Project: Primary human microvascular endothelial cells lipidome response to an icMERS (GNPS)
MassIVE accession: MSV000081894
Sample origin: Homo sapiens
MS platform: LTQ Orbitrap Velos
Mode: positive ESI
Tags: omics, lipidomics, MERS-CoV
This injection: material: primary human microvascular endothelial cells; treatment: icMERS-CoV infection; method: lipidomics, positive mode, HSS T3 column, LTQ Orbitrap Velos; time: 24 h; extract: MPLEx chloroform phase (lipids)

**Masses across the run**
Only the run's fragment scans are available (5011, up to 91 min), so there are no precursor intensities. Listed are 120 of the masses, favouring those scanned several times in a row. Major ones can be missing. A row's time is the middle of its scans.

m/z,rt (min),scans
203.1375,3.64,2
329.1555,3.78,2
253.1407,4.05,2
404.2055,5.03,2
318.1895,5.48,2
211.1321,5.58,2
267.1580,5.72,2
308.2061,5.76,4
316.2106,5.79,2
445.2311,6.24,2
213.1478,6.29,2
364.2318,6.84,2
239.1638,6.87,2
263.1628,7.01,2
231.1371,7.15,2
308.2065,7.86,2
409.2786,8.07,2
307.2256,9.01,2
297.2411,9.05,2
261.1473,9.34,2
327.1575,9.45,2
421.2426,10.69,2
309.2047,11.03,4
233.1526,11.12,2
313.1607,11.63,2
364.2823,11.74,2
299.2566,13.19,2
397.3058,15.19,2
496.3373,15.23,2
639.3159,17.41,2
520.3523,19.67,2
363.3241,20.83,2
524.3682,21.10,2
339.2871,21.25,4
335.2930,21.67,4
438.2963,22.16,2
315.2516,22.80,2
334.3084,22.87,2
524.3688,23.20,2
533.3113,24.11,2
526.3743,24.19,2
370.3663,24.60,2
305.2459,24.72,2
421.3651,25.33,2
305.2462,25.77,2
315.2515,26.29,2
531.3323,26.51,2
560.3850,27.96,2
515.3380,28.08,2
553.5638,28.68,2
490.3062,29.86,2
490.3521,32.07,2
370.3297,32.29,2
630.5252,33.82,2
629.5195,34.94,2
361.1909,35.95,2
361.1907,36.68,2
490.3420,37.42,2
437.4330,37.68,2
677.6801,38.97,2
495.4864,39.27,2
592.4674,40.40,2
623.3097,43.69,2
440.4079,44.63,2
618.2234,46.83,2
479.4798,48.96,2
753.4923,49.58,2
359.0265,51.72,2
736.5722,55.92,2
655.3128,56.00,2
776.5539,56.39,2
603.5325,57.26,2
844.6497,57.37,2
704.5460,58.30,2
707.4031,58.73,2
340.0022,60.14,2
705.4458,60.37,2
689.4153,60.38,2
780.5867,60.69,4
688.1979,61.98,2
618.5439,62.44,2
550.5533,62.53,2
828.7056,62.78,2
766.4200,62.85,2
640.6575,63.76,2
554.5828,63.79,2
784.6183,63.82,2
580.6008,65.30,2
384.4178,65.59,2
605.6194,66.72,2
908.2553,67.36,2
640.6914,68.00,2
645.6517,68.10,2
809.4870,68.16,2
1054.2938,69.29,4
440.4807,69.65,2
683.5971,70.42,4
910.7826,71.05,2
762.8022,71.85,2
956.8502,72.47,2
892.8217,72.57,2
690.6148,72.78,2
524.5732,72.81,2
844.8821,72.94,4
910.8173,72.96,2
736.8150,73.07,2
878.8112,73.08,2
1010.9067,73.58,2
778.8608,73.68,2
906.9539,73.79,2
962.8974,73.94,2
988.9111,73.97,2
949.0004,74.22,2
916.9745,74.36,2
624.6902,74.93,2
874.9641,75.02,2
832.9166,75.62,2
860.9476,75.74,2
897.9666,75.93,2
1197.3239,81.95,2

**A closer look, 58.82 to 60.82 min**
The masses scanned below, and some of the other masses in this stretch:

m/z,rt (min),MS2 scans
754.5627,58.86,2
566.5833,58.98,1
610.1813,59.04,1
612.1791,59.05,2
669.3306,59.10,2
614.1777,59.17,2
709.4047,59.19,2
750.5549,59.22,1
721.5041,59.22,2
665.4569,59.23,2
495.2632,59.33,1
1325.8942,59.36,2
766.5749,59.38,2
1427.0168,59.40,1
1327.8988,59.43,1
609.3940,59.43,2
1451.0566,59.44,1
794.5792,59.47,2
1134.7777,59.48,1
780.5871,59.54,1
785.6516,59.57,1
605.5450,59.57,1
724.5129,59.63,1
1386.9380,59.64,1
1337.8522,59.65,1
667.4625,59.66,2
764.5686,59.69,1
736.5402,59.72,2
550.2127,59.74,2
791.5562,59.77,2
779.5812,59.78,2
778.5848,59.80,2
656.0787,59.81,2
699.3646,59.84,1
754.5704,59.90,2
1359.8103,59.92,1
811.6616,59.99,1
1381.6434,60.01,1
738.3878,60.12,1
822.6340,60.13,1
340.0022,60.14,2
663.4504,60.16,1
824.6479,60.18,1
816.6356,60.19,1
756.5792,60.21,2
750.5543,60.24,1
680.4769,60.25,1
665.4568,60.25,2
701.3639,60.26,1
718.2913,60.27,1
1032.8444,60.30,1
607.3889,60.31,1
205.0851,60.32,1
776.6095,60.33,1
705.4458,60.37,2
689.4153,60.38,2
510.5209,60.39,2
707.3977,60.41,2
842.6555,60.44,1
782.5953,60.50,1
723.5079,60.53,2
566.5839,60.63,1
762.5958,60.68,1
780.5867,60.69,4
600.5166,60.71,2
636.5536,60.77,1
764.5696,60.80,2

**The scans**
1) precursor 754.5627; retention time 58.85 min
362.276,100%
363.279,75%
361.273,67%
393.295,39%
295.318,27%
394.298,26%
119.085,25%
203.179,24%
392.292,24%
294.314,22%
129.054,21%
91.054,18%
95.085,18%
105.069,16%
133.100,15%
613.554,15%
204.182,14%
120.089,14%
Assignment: Low-mass fragments fit 133.100 C10H13+, 129.054 C6H9O3+, 119.085 C9H11+, 105.069 C8H9+, 95.085 C7H11+, 91.054 C7H7+. Formula: undetermined. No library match.

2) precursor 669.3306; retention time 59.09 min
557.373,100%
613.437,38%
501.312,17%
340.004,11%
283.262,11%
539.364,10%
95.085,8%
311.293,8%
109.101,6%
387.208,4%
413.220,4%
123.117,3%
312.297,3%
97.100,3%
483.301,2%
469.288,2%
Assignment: Low-mass fragments fit 109.101 C8H13+, 95.085 C7H11+. Formula: undetermined. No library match.

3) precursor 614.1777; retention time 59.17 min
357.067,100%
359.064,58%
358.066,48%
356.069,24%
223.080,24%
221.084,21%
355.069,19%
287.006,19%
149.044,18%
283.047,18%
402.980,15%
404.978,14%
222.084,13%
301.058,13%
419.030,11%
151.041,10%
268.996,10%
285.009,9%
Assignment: Low-mass fragments fit 149.044 C5H9O5+. Tentative formulas, best first: C29H32N3O10S+ 0.13. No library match.

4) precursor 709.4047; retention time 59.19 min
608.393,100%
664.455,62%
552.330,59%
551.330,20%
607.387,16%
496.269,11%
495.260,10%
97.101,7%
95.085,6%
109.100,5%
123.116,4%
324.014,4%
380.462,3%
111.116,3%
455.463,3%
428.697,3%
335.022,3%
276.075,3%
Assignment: Low-mass fragments fit 109.100 C8H13+, 97.101 C7H13+, 95.085 C7H11+. Formula: undetermined. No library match.

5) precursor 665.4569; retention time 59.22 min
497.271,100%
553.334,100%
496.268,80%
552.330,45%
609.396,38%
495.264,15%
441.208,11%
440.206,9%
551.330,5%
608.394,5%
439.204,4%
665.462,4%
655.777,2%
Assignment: Tentative composition C42H64O4P+. What was isolated is the M+2 isotope of that ion.

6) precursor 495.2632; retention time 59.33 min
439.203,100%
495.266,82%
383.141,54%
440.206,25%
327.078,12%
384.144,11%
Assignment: Composition C30H40O4P+; not identified further. Estimated probability 1.00. Class: Organic phosphoric acids and derivatives. Possibly formed in the source.
Peaks:
  495.266 precursor
  439.203 C26H32O4P+ (loss of C4H8)
  383.141 C22H24O4P+ (loss of C8H16)
  327.078 C18H16O4P+ (loss of C12H24)

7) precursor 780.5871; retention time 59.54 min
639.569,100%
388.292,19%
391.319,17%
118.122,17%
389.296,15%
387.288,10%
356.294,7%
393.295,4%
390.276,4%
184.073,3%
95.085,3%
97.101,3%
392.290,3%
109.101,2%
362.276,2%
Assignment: Ion C45H83NO7P+, likely [M+H]+ of C45H82NO7P; structure open. Estimated probability 0.89. Class: Glycerophospholipids.
Peaks:
  639.569 C43H75O3+ (loss of C2H8NO4P)
  391.319 C25H43O3+
  387.288 C25H39O3+
  356.294 C24H38NO+
  118.122 C6H16NO+

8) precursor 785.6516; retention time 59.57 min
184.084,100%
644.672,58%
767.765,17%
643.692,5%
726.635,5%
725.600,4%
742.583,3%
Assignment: Likely the lipid SM 40:2;O2 (C45H89N2O6P, [M+H]+). This scan alone may not settle the call. Estimated probability 0.77.
Peaks:
  184.084 C8H12N2O3+•

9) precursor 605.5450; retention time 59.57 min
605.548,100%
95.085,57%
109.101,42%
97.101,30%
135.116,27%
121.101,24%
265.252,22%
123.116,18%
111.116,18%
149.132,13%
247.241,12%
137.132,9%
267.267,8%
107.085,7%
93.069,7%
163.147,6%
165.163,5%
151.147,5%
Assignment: Ion C39H73O4+, likely [M+H-H2O]+ of C39H74O5; structure open. Estimated probability 0.95.
Peaks:
  605.548 precursor
  267.267 C18H35O+
  265.252 C18H33O+
  247.241 C18H31+
  165.163 C12H21+
  163.147 C12H19+
  151.147 C11H19+
  149.132 C11H17+
  137.132 C10H17+
  135.116 C10H15+
  123.116 C9H15+
  121.101 C9H13+
  111.116 C8H15+
  109.101 C8H13+
  107.085 C8H11+
  97.101 C7H13+
  95.085 C7H11+
  93.069 C7H9+

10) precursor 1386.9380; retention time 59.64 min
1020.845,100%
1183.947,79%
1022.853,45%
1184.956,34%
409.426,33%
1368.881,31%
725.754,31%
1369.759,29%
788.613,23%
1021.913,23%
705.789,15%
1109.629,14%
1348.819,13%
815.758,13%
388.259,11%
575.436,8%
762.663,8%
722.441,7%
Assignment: Tentative composition C75H138NO17P2+. Estimated probability 0.51.
Peaks:
  388.259 C20H39NO4P+

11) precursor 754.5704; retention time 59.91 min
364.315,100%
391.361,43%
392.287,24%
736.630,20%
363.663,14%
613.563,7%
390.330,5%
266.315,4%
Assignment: Composition C43H81NO7P+; not identified further. This scan alone may not settle the call.

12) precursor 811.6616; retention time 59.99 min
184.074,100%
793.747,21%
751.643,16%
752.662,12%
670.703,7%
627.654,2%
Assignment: Fragments are those of a sphingomyelin. Mass fits SM 42:3;O2, C47H91N2O6P, as [M+H]+. Sum composition; the individual chains are not resolved.
Peaks:
  751.643 C45H88N2O4P+ (loss of C2H4O2)
  184.074 C5H15NO4P+

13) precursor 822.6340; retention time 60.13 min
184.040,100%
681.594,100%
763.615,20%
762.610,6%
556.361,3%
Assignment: Tentative composition C48H89NO7P+.

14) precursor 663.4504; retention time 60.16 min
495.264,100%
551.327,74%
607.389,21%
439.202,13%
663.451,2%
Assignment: [M+H]+ of C42H63O4P; probably Tris(2,4-di-tert-butylphenyl)phosphate, CC(C)(C)c1ccc(OP(=O)(Oc2ccc(C(C)(C)C)cc2C(C)(C)C)Oc2ccc(C(C)(C)C)cc2C(C)(C)C)c(C(C)(C)C)c1 or a near isomer. Estimated probability 0.75.
Peaks:
  663.451 precursor
  607.389 C38H56O4P+ (loss of C4H8)
  551.327 C34H48O4P+ (loss of C8H16)
  495.264 C30H40O4P+ (loss of C12H24)
  439.202 C26H32O4P+
Ranked candidates for C42H63O4P [M+H]+:
  Tris(2,4-di-tert-butylphenyl)phosphate, CC(C)(C)c1ccc(OP(=O)(Oc2ccc(C(C)(C)C)cc2C(C)(C)C)Oc2ccc(C(C)(C)C)cc2C(C)(C)C)c(C(C)(C)C)c1: 40%
  tris(3,5-ditert-butylphenyl) phosphate, CC(C)(C)c1cc(OP(=O)(Oc2cc(C(C)(C)C)cc(C(C)(C)C)c2)Oc2cc(C(C)(C)C)cc(C(C)(C)C)c2)cc(C(C)(C)C)c1: 4%
  other: 56%

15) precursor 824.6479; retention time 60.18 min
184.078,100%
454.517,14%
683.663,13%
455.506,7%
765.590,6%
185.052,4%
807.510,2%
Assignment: Tentative composition C48H91NO7P+. Some main peaks are unassigned, so the spectrum may be mixed.

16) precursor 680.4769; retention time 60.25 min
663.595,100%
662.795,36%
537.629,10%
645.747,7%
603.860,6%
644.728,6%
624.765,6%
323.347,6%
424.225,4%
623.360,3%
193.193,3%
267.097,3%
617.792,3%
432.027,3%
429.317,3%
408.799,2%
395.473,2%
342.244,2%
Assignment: Tentative composition C42H67NO4P+. Another ion of the same compound would help confirm this. Some main peaks are unassigned, so the spectrum may be mixed.

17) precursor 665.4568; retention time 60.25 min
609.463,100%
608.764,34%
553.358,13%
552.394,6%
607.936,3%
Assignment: Tentative composition C42H64O4P+. What was isolated is the M+2 isotope of that ion.

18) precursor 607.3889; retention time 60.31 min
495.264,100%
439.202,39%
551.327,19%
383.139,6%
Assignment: Ion C38H56O4P+, likely [M+H]+ of C38H55O4P; structure open. Estimated probability 0.88.
Peaks:
  551.327 C34H48O4P+ (loss of C4H8)
  495.264 C30H40O4P+ (loss of C8H16)
  439.202 C26H32O4P+ (loss of C12H24)
  383.139 C22H24O4P+
Ranked candidates for C38H55O4P [M+H]+:
  CC(C)(C)c1ccc(OP(=O)(Oc2ccc(C(C)(C)C)cc2C(C)(C)C)Oc2ccc(C(C)(C)C)cc2C(C)(C)C)cc1 (in silico): 16%
  (2-tert-butylphenyl) bis(2,4-ditert-butylphenyl) phosphate, CC(C)(C)c1ccc(OP(=O)(Oc2ccccc2C(C)(C)C)Oc2ccc(C(C)(C)C)cc2C(C)(C)C)c(C(C)(C)C)c1: 4%
  other: 80%

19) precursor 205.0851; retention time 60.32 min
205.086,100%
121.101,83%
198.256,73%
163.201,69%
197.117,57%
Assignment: Tentative composition C12H13O3+.

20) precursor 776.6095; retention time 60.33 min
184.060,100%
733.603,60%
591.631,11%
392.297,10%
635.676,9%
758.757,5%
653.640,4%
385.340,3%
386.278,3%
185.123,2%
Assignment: Tentatively the lipid PC 35:0 (C43H86NO8P, [M+H]+). This scan alone may not settle the call. Estimated probability 0.58.
Peaks:
  184.060 C8H10NO4+

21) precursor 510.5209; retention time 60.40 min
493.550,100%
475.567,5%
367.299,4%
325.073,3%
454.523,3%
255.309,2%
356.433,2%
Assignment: Tentative composition C33H68NO2+. This scan alone may not settle the call. Some main peaks are unassigned, so the spectrum may be mixed.

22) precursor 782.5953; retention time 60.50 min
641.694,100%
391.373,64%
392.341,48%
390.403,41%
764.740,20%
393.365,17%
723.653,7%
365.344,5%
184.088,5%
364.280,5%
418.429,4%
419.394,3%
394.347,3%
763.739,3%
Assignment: Tentative composition C45H83NO7P+. What was isolated is the M+2 isotope of that ion.

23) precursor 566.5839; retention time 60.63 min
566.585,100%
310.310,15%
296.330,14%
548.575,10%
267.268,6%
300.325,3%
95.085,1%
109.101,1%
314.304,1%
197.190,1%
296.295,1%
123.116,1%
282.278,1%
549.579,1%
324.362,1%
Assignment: Ion C37H76NO2+, likely [M+H]+ of C37H75NO2; structure open. Estimated probability 0.87.
Peaks:
  566.585 precursor
  548.575 C37H74NO+ (loss of H2O)
  314.304 C19H40NO2+
  310.310 C20H40NO+
  300.325 C19H42NO+
  296.330 C20H42N+
  296.295 C19H38NO+
  267.268 C18H35O+
  197.190 C13H25O+
  123.116 C9H15+
  109.101 C8H13+
  95.085 C7H11+

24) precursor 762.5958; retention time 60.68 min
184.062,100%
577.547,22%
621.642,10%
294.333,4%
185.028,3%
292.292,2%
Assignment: Tentative composition C42H85NO8P+. This scan alone may not settle the call.

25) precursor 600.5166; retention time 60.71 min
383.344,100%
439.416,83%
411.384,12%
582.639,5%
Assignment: Tentative composition C35H70NO6+. This scan alone may not settle the call. Some main peaks are unassigned, so the spectrum may be mixed.

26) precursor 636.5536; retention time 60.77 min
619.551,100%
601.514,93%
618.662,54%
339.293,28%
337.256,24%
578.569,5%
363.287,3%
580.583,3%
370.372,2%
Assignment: Tentative composition C39H74NO5+.

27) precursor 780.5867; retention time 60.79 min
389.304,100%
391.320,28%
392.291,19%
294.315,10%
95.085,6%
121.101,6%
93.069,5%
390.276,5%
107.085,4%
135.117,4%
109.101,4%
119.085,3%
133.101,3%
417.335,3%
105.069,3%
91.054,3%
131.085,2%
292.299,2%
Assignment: Composition C45H83NO7P+; not identified further. Estimated probability 1.00.
Peaks:
  392.291 C20H43NO4P+
  391.320 C25H43O3+
  389.304 C25H41O3+
  294.315 C20H40N+
  121.101 C9H13+
  107.085 C8H11+
  95.085 C7H11+
  93.069 C7H9+

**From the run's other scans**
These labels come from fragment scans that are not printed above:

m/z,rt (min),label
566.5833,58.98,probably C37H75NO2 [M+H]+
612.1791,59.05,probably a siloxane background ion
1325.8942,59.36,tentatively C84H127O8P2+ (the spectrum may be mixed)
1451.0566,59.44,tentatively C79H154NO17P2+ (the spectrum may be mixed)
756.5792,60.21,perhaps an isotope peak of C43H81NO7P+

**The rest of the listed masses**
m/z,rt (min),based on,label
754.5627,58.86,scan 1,unassigned
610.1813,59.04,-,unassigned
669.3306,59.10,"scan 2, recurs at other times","unassigned (perhaps background, or a peak's tail)"
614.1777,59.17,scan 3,unassigned
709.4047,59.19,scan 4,unassigned
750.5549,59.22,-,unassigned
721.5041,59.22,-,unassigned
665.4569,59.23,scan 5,perhaps an isotope peak of C42H64O4P+
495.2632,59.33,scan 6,C30H40O4P+
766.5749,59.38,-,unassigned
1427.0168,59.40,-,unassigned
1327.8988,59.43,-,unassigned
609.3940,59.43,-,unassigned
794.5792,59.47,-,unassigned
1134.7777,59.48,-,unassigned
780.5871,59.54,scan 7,probably C45H82NO7P [M+H]+
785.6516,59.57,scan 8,"likely SM 40:2;O2, C45H89N2O6P [M+H]+"
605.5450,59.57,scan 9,probably C39H74O5 [M+H-H2O]+
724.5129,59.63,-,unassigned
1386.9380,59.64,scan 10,tentatively C75H138NO17P2+
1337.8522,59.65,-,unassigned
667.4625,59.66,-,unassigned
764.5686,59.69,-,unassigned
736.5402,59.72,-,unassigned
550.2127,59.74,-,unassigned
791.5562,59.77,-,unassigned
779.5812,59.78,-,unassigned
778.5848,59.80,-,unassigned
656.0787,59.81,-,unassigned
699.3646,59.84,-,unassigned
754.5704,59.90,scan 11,probably C43H81NO7P+
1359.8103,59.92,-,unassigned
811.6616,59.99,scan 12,"SM 42:3;O2, C47H91N2O6P [M+H]+"
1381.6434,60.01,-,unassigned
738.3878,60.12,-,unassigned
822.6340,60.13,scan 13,tentatively C48H89NO7P+
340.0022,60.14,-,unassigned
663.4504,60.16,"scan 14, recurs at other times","likely Tris(2,4-di-tert-butylphenyl)phosphate or an isomer, C42H63O4P [M+H]+, usually a lab contaminant (perhaps background, or a peak's tail)"
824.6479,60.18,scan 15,tentatively C48H91NO7P+ (the spectrum may be mixed)
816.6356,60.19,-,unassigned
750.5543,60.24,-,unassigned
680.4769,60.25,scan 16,tentatively C42H67NO4P+ (the spectrum may be mixed)
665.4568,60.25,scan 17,perhaps an isotope peak of C42H64O4P+
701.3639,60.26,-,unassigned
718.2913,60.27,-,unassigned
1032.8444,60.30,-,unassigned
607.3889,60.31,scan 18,probably C38H55O4P [M+H]+
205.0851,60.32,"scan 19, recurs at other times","tentatively C12H13O3+ (perhaps background, or a peak's tail)"
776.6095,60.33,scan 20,"tentatively PC 35:0, C43H86NO8P [M+H]+"
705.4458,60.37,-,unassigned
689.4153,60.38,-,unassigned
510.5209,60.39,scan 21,tentatively C33H68NO2+ (the spectrum may be mixed)
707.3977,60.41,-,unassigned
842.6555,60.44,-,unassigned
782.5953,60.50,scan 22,perhaps an isotope peak of C45H83NO7P+
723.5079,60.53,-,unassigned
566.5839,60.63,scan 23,probably C37H75NO2 [M+H]+
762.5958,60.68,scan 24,tentatively C42H85NO8P+
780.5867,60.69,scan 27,C45H83NO7P+
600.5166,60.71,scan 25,tentatively C35H70NO6+ (the spectrum may be mixed)
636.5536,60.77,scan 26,tentatively C39H74NO5+
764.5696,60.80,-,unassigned